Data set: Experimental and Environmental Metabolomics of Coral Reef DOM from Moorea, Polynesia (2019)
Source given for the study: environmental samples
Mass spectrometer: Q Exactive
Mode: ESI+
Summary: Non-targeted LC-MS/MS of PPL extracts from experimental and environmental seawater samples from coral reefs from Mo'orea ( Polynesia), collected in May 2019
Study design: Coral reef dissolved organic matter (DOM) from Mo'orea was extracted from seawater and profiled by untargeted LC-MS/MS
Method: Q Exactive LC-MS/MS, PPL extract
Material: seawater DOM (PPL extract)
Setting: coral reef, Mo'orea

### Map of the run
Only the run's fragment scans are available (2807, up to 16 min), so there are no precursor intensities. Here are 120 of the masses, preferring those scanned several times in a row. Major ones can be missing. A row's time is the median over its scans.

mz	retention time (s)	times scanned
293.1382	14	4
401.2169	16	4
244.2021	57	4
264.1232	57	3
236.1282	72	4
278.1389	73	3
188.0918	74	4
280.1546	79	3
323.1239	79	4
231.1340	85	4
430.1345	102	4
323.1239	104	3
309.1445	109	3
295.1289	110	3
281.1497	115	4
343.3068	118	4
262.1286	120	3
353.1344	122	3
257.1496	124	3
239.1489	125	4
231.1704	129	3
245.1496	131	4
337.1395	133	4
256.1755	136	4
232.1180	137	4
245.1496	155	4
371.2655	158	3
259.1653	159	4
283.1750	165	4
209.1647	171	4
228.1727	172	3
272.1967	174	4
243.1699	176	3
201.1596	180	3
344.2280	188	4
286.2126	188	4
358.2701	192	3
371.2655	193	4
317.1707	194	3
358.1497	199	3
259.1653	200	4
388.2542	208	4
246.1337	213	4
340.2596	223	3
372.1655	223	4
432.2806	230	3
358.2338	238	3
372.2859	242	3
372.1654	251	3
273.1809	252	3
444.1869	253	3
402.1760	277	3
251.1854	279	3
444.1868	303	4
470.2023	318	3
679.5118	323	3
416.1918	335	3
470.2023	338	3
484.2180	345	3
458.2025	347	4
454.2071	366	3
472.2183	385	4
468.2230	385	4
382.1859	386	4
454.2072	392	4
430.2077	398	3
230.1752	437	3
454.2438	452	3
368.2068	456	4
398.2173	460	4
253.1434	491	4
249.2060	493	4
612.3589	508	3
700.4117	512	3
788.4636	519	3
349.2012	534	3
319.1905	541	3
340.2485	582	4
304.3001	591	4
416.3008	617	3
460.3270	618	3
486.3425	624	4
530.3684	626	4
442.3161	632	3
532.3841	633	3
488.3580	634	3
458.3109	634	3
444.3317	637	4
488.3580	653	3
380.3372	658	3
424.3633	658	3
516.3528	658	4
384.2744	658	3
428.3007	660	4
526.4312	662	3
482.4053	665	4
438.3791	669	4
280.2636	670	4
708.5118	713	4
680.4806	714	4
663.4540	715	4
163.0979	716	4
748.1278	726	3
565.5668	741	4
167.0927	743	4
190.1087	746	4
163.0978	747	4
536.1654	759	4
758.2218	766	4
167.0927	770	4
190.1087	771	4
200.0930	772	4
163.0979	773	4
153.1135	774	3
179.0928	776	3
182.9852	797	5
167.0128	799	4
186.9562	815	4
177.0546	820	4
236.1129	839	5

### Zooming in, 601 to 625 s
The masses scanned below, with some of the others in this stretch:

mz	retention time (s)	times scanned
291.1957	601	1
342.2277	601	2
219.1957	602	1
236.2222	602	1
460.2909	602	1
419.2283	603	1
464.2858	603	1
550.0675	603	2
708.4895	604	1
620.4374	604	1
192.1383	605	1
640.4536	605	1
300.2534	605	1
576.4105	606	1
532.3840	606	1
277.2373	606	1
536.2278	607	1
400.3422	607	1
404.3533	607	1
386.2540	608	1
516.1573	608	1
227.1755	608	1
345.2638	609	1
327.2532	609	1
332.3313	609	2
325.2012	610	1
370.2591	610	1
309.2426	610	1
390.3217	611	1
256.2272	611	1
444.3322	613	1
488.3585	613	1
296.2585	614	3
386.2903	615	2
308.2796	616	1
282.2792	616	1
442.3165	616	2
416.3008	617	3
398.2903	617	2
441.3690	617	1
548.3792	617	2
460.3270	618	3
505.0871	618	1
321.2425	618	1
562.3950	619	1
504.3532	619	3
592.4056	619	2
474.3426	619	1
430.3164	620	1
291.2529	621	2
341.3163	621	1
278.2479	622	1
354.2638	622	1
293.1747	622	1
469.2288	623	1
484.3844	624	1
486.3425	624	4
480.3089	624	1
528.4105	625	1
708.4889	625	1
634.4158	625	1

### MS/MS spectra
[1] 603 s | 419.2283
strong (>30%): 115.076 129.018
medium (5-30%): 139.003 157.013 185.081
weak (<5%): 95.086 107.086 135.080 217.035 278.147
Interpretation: [M+H]+ of C20H34O9; a weak lead is CCCCOC(=O)COC(=O)CC(O)(CC(=O)OCCCC)C(=O)OCCCC or something close to it. Confidence 0.51. Class: Carboxylic acids and derivatives.
Peaks: 115.076 C6H11O2+ | 129.018 C5H5O4+ | 157.013 C6H5O5+ | 185.081 C9H13O4+ | 217.035 C8H9O7+

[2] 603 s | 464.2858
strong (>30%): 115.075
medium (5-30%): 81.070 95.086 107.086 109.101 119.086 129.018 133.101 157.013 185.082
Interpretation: Ion formula probably C22H42NO9+. Confidence 0.64.
Peaks: 81.070 C6H9+ | 95.086 C7H11+ | 107.086 C8H11+ | 109.101 C8H13+ | 115.075 C6H11O2+ | 119.086 C9H11+ | 129.018 C5H5O4+ | 133.101 C10H13+ | 157.013 C6H5O5+ | 185.082 C9H13O4+

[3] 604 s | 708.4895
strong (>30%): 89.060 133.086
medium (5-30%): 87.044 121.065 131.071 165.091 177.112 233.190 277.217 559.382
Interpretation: [M+NH4]+ of C36H66O12; best candidate, uncertain: Octoxynol-11, CC(C)(C)CC(C)(C)c1ccc(OCCOCCOCCOCCOCCOCCOCCOCCOCCOCCOCCO)cc1. Confidence 0.55.
Peaks: 87.044 C4H7O2+ | 89.060 C4H9O2+ | 121.065 C8H9O+ | 131.071 C6H11O3+ | 133.086 C6H13O3+ | 165.091 C10H13O2+ | 177.112 C8H17O4+ | 233.190 C16H25O+ | 277.217 C18H29O2+
Possible structures for C36H66O12 [M+NH4]+ (probability): 55% Octoxynol-11, CC(C)(C)CC(C)(C)c1ccc(OCCOCCOCCOCCOCCOCCOCCOCCOCCOCCOCCO)cc1 | 8% CCCCCCCCc1ccc(OCCOCCOCCOCCOCCOCCOCCOCCOCCOCCOCCO)cc1 | 37% none of these

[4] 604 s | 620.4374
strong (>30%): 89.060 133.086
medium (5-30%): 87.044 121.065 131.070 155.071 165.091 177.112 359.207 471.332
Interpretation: [M+NH4]+ of C32H58O10; a weak lead is CCCCCCCCc1ccc(OCCOCCOCCOCCOCCOCCOCCOCCOCCO)cc1 or something close to it. Confidence 0.51. Class: Benzene and substituted derivatives.
Peaks: 87.044 C4H7O2+ | 89.060 C4H9O2+ | 121.065 C8H9O+ | 131.070 C6H11O3+ | 133.086 C6H13O3+ | 155.071 C8H11O3+ | 165.091 C10H13O2+ | 177.112 C8H17O4+ | 359.207 C18H31O7+ | 471.332 C26H47O7+

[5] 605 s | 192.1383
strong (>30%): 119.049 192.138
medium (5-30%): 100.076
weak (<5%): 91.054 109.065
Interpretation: The ion is C12H18NO+. Confidence 1.00. Class: Benzene and substituted derivatives.
Peaks: 100.076 C5H10NO+ (C7H8 lost) | 119.049 C8H7O+ (C4H11N lost) | 192.138 C12H18NO+ (precursor)

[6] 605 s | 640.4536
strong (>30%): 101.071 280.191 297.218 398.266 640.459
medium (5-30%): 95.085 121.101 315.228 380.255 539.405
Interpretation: Tentative formulas, best first: C34H62N3O8+ 0.73. If C34H62N3O8+: assigned product ions: 539.405 C30H55N2O6+, 398.266 C20H36N3O5+, 380.255 C20H34N3O4+, 315.228 C16H31N2O4+, 297.218 C16H29N2O3+, 280.191 C16H26NO3+, 121.101 C9H13+, 101.071 C4H9N2O+, 95.085 C7H11+. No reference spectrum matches.

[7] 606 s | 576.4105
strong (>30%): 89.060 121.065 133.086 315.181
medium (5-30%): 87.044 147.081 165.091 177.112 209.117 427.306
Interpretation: Likely formula C30H54O9 ([M+NH4]+, ion C30H58NO9+). Confidence 0.99.
Peaks: 87.044 C4H7O2+ | 89.060 C4H9O2+ | 121.065 C8H9O+ | 133.086 C6H13O3+ | 147.081 C10H11O+ | 165.091 C10H13O2+ | 177.112 C8H17O4+ | 209.117 C12H17O3+ | 315.181 C16H27O6+ | 427.306 C24H43O6+
Possible structures for C30H54O9 [M+NH4]+ (probability): 13% Anapoe-X-114, CC(C)(C)CC(C)(C)c1ccc(OCCOCCOCCOCCOCCOCCOCCOCCO)cc1 | 9% CCCCCCCCc1ccc(OCCOCCOCCOCCOCCOCCOCCOCCO)cc1 | 78% none of these

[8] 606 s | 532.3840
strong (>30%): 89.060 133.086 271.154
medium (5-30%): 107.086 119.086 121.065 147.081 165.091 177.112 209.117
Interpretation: [M+NH4]+ of C28H50O8; a weak lead is CC(C)(C)CC(C)(C)c1ccc(OCCOCCOCCOCCOCCOCCOCCO)cc1 or something close to it. Confidence 0.51. Class: Benzene and substituted derivatives.
Peaks: 107.086 C8H11+ | 119.086 C9H11+ | 121.065 C8H9O+ | 147.081 C10H11O+ | 165.091 C10H13O2+ | 209.117 C12H17O3+ | 271.154 C14H23O5+
Possible structures for C28H50O8 [M+NH4]+ (probability): 27% CC(C)(C)CC(C)(C)c1ccc(OCCOCCOCCOCCOCCOCCOCCO)cc1 | 8% CCCCCCCCc1ccc(OCCOCCOCCOCCOCCOCCOCCO)cc1 | 65% none of these

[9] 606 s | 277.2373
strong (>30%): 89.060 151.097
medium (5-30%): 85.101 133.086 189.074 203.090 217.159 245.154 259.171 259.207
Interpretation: Likely formula C15H32O4 ([M+H]+, ion C15H33O4+). This scan alone may not settle the call. Confidence 0.93.
Peaks: 85.101 C6H13+ | 151.097 C6H15O4+
Possible structures for C15H32O4 [M+H]+ (probability): 40% 2-[2-(2-nonoxyethoxy)ethoxy]ethanol, CCCCCCCCCOCCOCCOCCO | 60% none of these

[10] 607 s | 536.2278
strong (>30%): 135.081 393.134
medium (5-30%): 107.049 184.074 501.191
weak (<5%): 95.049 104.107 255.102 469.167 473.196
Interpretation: Likely formula C30H30O8 ([M+NH4]+, ion C30H34NO8+). Confidence 0.96. Class: Benzene and substituted derivatives.
Peaks: 107.049 C7H7O+ | 135.081 C9H11O+ | 393.134 C23H21O6+ | 501.191 C30H29O7+ (H2O + NH3 lost)

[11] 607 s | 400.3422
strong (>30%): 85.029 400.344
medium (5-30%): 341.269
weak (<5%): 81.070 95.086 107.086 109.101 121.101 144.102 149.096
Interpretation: CAR 16:0, C23H45NO4, [M+H]+; acylcarnitine by its class-specific fragments.
Peaks: 85.029 C4H5O2+ | 107.086 C8H11+ | 149.096 C10H13O+ | 341.269 C20H37O4+ (C3H9N lost) | 400.344 C23H46NO4+ (precursor)

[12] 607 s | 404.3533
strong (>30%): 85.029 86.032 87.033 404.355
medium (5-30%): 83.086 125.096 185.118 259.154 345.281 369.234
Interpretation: Mass differences fit C3H9N to 345.281. Fragments with one fitting formula: 125.096 C8H13O+, 85.029 C4H5O2+, 83.086 C6H11+. No formula scored well. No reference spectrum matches.

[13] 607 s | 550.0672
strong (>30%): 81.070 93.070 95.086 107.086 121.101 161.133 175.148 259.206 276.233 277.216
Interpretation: Fragments with one fitting formula: 161.133 C12H17+, 121.101 C9H13+, 107.086 C8H11+, 95.086 C7H11+, 93.070 C7H9+, 81.070 C6H9+. No formula scored well. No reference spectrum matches.

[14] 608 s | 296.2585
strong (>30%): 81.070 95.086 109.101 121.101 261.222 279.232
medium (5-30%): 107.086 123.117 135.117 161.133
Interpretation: The ion is C18H34NO2+. Confidence 1.00.
Peaks: 81.070 C6H9+ | 95.086 C7H11+ | 107.086 C8H11+ | 109.101 C8H13+ | 121.101 C9H13+ | 123.117 C9H15+ | 135.117 C10H15+ | 161.133 C12H17+ | 261.222 C18H29O+ (H2O + NH3 lost) | 279.232 C18H31O2+ (NH3 lost)

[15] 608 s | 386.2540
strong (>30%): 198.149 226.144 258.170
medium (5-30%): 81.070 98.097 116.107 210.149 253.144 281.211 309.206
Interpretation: Ion formula probably C20H36NO6+. This scan alone may not settle the call. Confidence 0.76.
Peaks: 81.070 C6H9+ | 198.149 C11H20NO2+ | 210.149 C12H20NO2+ | 226.144 C12H20NO3+ | 253.144 C14H21O4+ | 258.170 C13H24NO4+ | 281.211 C17H29O3+ | 309.206 C18H29O4+ (C2H7NO2 lost)

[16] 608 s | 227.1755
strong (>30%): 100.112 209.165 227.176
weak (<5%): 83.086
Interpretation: The ion is C12H23N2O2+. Confidence 1.00.
Peaks: 83.086 C6H11+ | 100.112 C6H14N+ | 209.165 C12H21N2O+ (H2O lost) | 227.176 C12H23N2O2+ (precursor)

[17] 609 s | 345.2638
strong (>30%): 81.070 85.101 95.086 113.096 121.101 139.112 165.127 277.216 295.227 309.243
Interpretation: A weak lead: FA 18:1;O3 methyl ester, C19H36O5, [M+H]+. Confidence 0.54.
Peaks: 81.070 C6H9+ | 85.101 C6H13+ | 95.086 C7H11+ | 113.096 C7H13O+ | 121.101 C9H13+ | 139.112 C9H15O+ | 165.127 C11H17O+ | 277.216 C18H29O2+ | 295.227 C18H31O3+ | 309.243 C19H33O3+ (2 H2O lost)

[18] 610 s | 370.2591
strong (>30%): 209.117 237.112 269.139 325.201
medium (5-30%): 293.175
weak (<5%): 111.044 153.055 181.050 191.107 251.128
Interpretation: Ion formula probably C20H36NO5+. Confidence 0.58.
Peaks: 209.117 C12H17O3+ | 269.139 C14H21O5+ | 293.175 C17H25O4+ | 325.201 C18H29O5+ (C2H7N lost)

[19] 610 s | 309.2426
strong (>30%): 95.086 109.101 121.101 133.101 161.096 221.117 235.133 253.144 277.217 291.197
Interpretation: Comes out with scan 17, and together they fit one molecule, C19H36O5, as [M+H]+ there and [M+H-2H2O]+ here. The ion is then C19H33O3+.
Peaks: 95.086 C7H11+ | 109.101 C8H13+ | 121.101 C9H13+ | 133.101 C10H13+ | 161.096 C11H13O+ | 277.217 C18H29O2+ (CH4O lost)

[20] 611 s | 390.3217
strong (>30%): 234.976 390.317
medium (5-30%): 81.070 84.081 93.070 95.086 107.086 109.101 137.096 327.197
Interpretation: Fragments with one fitting formula: 137.096 C9H13O+, 109.101 C8H13+, 107.086 C8H11+, 95.086 C7H11+, 93.070 C7H9+, 84.081 C5H10N+, 81.070 C6H9+. Often a marker: 84.081 (lysine or pipecolate immonium); isomers are possible. No formula scored well. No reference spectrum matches.

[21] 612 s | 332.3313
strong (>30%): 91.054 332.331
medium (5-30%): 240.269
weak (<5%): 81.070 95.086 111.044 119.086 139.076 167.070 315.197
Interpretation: [M]+ of C23H42N: Benzyl-dimethyl-tetradecylammonium, CCCCCCCCCCCCCC[N+](C)(C)Cc1ccccc1, or an isomer much like it. Confidence 0.92. Class: Benzene and substituted derivatives.
Peaks: 91.054 C7H7+ | 95.086 C7H11+ | 240.269 C16H34N+ (C7H8 lost) | 332.331 C23H42N+ (precursor)

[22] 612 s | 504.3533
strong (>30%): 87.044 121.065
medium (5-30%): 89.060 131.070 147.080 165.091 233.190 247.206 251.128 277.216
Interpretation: Likely formula C26H46O8 ([M+NH4]+, ion C26H50NO8+). Confidence 0.85.
Peaks: 87.044 C4H7O2+ | 89.060 C4H9O2+ | 121.065 C8H9O+ | 131.070 C6H11O3+ | 147.080 C10H11O+ | 165.091 C10H13O2+ | 233.190 C16H25O+ | 247.206 C17H27O+ | 251.128 C14H19O4+ | 277.216 C18H29O2+

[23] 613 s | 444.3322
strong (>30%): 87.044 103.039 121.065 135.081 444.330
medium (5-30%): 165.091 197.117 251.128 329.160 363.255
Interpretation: Ion formula probably C24H46NO6+. Confidence 0.83.
Peaks: 87.044 C4H7O2+ | 103.039 C4H7O3+ | 121.065 C8H9O+ | 135.081 C9H11O+ | 165.091 C10H13O2+ | 197.117 C11H17O3+ | 444.330 C24H46NO6+ (precursor)

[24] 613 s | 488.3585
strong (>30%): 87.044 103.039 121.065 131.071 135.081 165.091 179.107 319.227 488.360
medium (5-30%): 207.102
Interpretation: Likely formula C26H46O7 ([M+NH4]+, ion C26H50NO7+). Confidence 0.79.
Peaks: 87.044 C4H7O2+ | 103.039 C4H7O3+ | 121.065 C8H9O+ | 131.071 C6H11O3+ | 135.081 C9H11O+ | 165.091 C10H13O2+ | 179.107 C11H15O2+ | 207.102 C12H15O3+ | 488.360 C26H50NO7+ (precursor)

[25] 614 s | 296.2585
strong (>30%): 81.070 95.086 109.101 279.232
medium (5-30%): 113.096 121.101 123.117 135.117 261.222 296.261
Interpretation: The ion is C18H34NO2+. Confidence 1.00.
Peaks: 81.070 C6H9+ | 95.086 C7H11+ | 109.101 C8H13+ | 113.096 C7H13O+ | 121.101 C9H13+ | 123.117 C9H15+ | 135.117 C10H15+ | 261.222 C18H29O+ (H2O + NH3 lost) | 279.232 C18H31O2+ (NH3 lost) | 296.261 C18H34NO2+ (precursor)

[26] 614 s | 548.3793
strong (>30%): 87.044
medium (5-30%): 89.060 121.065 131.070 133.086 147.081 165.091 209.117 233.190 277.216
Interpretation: Likely formula C28H50O9 ([M+NH4]+, ion C28H54NO9+). Confidence 0.95.
Peaks: 87.044 C4H7O2+ | 89.060 C4H9O2+ | 121.065 C8H9O+ | 131.070 C6H11O3+ | 133.086 C6H13O3+ | 147.081 C10H11O+ | 165.091 C10H13O2+ | 209.117 C12H17O3+ | 233.190 C16H25O+ | 277.216 C18H29O2+

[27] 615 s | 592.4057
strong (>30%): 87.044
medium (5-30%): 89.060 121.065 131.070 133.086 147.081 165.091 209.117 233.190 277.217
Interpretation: Likely formula C30H54O10 ([M+NH4]+, ion C30H58NO10+). Confidence 0.87.
Peaks: 87.044 C4H7O2+ | 89.060 C4H9O2+ | 121.065 C8H9O+ | 131.070 C6H11O3+ | 133.086 C6H13O3+ | 147.081 C10H11O+ | 165.091 C10H13O2+ | 209.117 C12H17O3+ | 233.190 C16H25O+ | 277.217 C18H29O2+

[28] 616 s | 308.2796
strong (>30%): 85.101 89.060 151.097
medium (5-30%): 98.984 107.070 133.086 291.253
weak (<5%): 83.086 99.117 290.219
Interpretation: [M+NH4]+ of C16H34O4; a weak lead is 2-[2-(2-decoxyethoxy)ethoxy]ethanol, CCCCCCCCCCOCCOCCOCCO or something close to it. Confidence 0.56. Class: Organooxygen compounds.
Peaks: 85.101 C6H13+ | 107.070 C4H11O3+ | 151.097 C6H15O4+ | 291.253 C16H35O4+ (NH3 lost)

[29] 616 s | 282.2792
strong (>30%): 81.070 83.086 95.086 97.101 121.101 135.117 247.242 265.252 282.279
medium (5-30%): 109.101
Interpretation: A weak lead: FA 18:1 amide, C18H35NO, [M+H]+. Confidence 0.63.
Peaks: 81.070 C6H9+ | 83.086 C6H11+ | 95.086 C7H11+ | 97.101 C7H13+ | 109.101 C8H13+ | 121.101 C9H13+ | 135.117 C10H15+ | 247.242 C18H31+ (H2O + NH3 lost) | 265.252 C18H33O+ (NH3 lost) | 282.279 C18H36NO+ (precursor)

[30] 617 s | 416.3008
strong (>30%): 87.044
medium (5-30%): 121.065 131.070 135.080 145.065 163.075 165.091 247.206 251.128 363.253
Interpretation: Ion formula probably C22H42NO6+. Confidence 0.75.
Peaks: 87.044 C4H7O2+ | 121.065 C8H9O+ | 131.070 C6H11O3+ | 135.080 C9H11O+ | 145.065 C10H9O+ | 163.075 C10H11O2+ | 165.091 C10H13O2+ | 363.253 C22H35O4+ (2 H2O + NH3 lost)

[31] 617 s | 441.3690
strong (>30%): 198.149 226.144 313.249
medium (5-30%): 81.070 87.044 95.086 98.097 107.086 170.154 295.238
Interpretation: The ion is C25H49N2O4+. Confidence 0.96.
Peaks: 81.070 C6H9+ | 87.044 C4H7O2+ | 95.086 C7H11+ | 98.097 C6H12N+ | 107.086 C8H11+ | 170.154 C10H20NO+ | 198.149 C11H20NO2+ | 226.144 C12H20NO3+ | 295.238 C17H31N2O2+ | 313.249 C17H33N2O3+

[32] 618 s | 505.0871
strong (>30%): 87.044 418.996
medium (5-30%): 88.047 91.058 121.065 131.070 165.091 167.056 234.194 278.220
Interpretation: Fragments with one fitting formula: 131.070 C6H11O3+, 121.065 C8H9O+, 87.044 C4H7O2+. No formula scored well. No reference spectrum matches.

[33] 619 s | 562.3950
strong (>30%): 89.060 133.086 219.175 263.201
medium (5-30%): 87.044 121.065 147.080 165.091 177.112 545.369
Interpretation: Likely formula C29H52O9 ([M+NH4]+, ion C29H56NO9+). Confidence 0.95. Class: Benzene and substituted derivatives.
Peaks: 87.044 C4H7O2+ | 89.060 C4H9O2+ | 121.065 C8H9O+ | 133.086 C6H13O3+ | 147.080 C10H11O+ | 165.091 C10H13O2+ | 177.112 C8H17O4+ | 219.175 C15H23O+ | 263.201 C17H27O2+ | 545.369 C29H53O9+ (NH3 lost)

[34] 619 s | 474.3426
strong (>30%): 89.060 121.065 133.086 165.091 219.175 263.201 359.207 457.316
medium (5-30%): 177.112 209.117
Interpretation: Likely formula C25H44O7 ([M+NH4]+, ion C25H48NO7+). Confidence 1.00. Class: Benzene and substituted derivatives.
Peaks: 121.065 C8H9O+ | 165.091 C10H13O2+ | 209.117 C12H17O3+ | 219.175 C15H23O+ | 359.207 C18H31O7+ | 457.316 C25H45O7+ (NH3 lost)

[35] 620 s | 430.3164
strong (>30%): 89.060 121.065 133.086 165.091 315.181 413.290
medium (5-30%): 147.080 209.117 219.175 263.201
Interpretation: Likely formula C23H40O6 ([M+NH4]+, ion C23H44NO6+). Confidence 1.00.
Peaks: 121.065 C8H9O+ | 147.080 C10H11O+ | 165.091 C10H13O2+ | 209.117 C12H17O3+ | 219.175 C15H23O+ | 315.181 C16H27O6+ | 413.290 C23H41O6+ (NH3 lost)

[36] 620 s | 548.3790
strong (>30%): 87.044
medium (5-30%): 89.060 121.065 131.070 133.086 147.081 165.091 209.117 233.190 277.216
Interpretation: Likely formula C28H50O9 ([M+NH4]+, ion C28H54NO9+). Confidence 0.95.
Peaks: 87.044 C4H7O2+ | 89.060 C4H9O2+ | 121.065 C8H9O+ | 131.070 C6H11O3+ | 133.086 C6H13O3+ | 147.081 C10H11O+ | 165.091 C10H13O2+ | 209.117 C12H17O3+ | 233.190 C16H25O+ | 277.216 C18H29O2+

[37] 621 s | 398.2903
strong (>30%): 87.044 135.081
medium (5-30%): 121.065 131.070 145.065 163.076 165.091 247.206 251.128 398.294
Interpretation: Likely formula C22H36O5 ([M+NH4]+, ion C22H40NO5+). Confidence 0.90.
Peaks: 87.044 C4H7O2+ | 121.065 C8H9O+ | 131.070 C6H11O3+ | 135.081 C9H11O+ | 145.065 C10H9O+ | 163.076 C10H11O2+ | 165.091 C10H13O2+ | 247.206 C17H27O+ | 398.294 C22H40NO5+ (precursor)

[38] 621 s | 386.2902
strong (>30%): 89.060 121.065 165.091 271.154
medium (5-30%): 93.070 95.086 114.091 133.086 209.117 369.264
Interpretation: The ion is C21H40NO5+. Confidence 1.00.
Peaks: 93.070 C7H9+ | 95.086 C7H11+ | 121.065 C8H9O+ | 165.091 C10H13O2+ | 209.117 C12H17O3+ | 271.154 C14H23O5+ | 369.264 C21H37O5+ (NH3 lost)

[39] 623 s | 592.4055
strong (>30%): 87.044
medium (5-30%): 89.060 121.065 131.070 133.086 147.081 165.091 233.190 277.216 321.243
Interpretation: Likely formula C30H54O10 ([M+NH4]+, ion C30H58NO10+). Confidence 0.87.
Peaks: 87.044 C4H7O2+ | 89.060 C4H9O2+ | 121.065 C8H9O+ | 131.070 C6H11O3+ | 133.086 C6H13O3+ | 147.081 C10H11O+ | 165.091 C10H13O2+ | 233.190 C16H25O+ | 277.216 C18H29O2+ | 321.243 C20H33O3+

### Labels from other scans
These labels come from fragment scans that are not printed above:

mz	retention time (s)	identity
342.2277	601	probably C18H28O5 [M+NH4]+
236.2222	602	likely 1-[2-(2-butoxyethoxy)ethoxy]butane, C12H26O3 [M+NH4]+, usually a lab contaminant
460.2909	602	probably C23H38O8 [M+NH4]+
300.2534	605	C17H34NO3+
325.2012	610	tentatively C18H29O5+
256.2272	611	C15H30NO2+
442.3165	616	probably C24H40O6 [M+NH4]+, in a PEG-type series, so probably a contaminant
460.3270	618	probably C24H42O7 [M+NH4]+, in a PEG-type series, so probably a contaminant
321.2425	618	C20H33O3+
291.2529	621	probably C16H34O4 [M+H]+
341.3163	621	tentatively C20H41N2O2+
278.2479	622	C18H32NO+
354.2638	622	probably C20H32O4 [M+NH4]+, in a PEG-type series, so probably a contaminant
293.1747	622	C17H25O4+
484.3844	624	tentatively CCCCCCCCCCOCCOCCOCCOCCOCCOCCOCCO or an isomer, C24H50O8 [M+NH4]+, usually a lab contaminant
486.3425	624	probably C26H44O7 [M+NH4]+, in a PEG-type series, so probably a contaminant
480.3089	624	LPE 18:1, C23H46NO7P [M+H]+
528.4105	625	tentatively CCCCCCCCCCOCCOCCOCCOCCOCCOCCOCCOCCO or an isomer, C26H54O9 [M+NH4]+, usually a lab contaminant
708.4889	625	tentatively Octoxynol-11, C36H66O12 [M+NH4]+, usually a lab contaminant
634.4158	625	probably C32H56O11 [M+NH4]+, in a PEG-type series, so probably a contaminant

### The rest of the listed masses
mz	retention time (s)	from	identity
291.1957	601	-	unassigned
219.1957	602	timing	probably [M+H]+ of the molecule that gives 236.2222 (likely 1-[2-(2-butoxyethoxy)ethoxy]butane), usually a lab contaminant
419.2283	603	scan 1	tentatively CCCCOC(=O)COC(=O)CC(O)(CC(=O)OCCCC)C(=O)OCCCC or an isomer, C20H34O9 [M+H]+, usually a lab contaminant
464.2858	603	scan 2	tentatively C22H42NO9+
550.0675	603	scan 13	unassigned
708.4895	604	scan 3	tentatively Octoxynol-11, C36H66O12 [M+NH4]+, usually a lab contaminant
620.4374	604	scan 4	tentatively CCCCCCCCc1ccc(OCCOCCOCCOCCOCCOCCOCCOCCOCCO)cc1 or an isomer, C32H58O10 [M+NH4]+, usually a lab contaminant
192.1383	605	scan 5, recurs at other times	C12H18NO+ (perhaps background, or a peak's tail)
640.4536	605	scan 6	unassigned
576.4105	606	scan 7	probably C30H54O9 [M+NH4]+, in a PEG-type series, so probably a contaminant
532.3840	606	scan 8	tentatively CC(C)(C)CC(C)(C)c1ccc(OCCOCCOCCOCCOCCOCCOCCO)cc1 or an isomer, C28H50O8 [M+NH4]+, usually a lab contaminant
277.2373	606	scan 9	probably C15H32O4 [M+H]+
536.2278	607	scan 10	probably C30H30O8 [M+NH4]+
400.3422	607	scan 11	CAR 16:0, C23H45NO4 [M+H]+
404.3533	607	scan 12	unassigned
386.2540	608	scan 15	tentatively C20H36NO6+
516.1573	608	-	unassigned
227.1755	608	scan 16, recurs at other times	C12H23N2O2+ (perhaps background, or a peak's tail)
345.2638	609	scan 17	tentatively FA 18:1;O3 methyl ester, C19H36O5 [M+H]+
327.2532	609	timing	probably [M+H-H2O]+ of the molecule that gives 345.2638 (tentatively FA 18:1;O3 methyl ester)
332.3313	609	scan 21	Benzyl-dimethyl-tetradecylammonium or an isomer, C23H42N [M]+, usually a lab contaminant
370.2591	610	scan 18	tentatively C20H36NO5+, in a PEG-type series, so probably a contaminant
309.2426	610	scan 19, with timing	probably [M+H-2H2O]+ of the molecule that gives 345.2638 (tentatively FA 18:1;O3 methyl ester)
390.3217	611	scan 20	unassigned
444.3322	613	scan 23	tentatively C24H46NO6+, in a PEG-type series, so probably a contaminant
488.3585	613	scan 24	probably C26H46O7 [M+NH4]+, in a PEG-type series, so probably a contaminant
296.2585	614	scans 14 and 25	C18H34NO2+
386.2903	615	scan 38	C21H40NO5+
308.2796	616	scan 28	tentatively 2-[2-(2-decoxyethoxy)ethoxy]ethanol or an isomer, C16H34O4 [M+NH4]+, usually a lab contaminant
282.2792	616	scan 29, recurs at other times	tentatively FA 18:1 amide, C18H35NO [M+H]+, usually a lab contaminant (perhaps background, or a peak's tail)
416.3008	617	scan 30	tentatively C22H42NO6+, in a PEG-type series, so probably a contaminant
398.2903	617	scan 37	probably C22H36O5 [M+NH4]+, in a PEG-type series, so probably a contaminant
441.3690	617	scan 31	C25H49N2O4+
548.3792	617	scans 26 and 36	probably C28H50O9 [M+NH4]+, in a PEG-type series, so probably a contaminant
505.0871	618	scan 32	unassigned
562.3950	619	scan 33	probably C29H52O9 [M+NH4]+
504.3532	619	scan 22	probably C26H46O8 [M+NH4]+, in a PEG-type series, so probably a contaminant
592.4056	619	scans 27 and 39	probably C30H54O10 [M+NH4]+, in a PEG-type series, so probably a contaminant
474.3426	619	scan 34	probably C25H44O7 [M+NH4]+
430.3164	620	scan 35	probably C23H40O6 [M+NH4]+
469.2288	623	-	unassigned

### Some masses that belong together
- At 602 s, 2 masses probably come from one molecule, likely 1-[2-(2-butoxyethoxy)ethoxy]butane (C12H26O3), usually a lab contaminant: 236.2222 [M+NH4]+ and 219.1957 [M+H]+.
- At 609 s, 3 masses probably come from one molecule, tentatively FA 18:1;O3 methyl ester (C19H36O5): 345.2638 [M+H]+, 327.2532 [M+H-H2O]+ and 309.2426 [M+H-2H2O]+.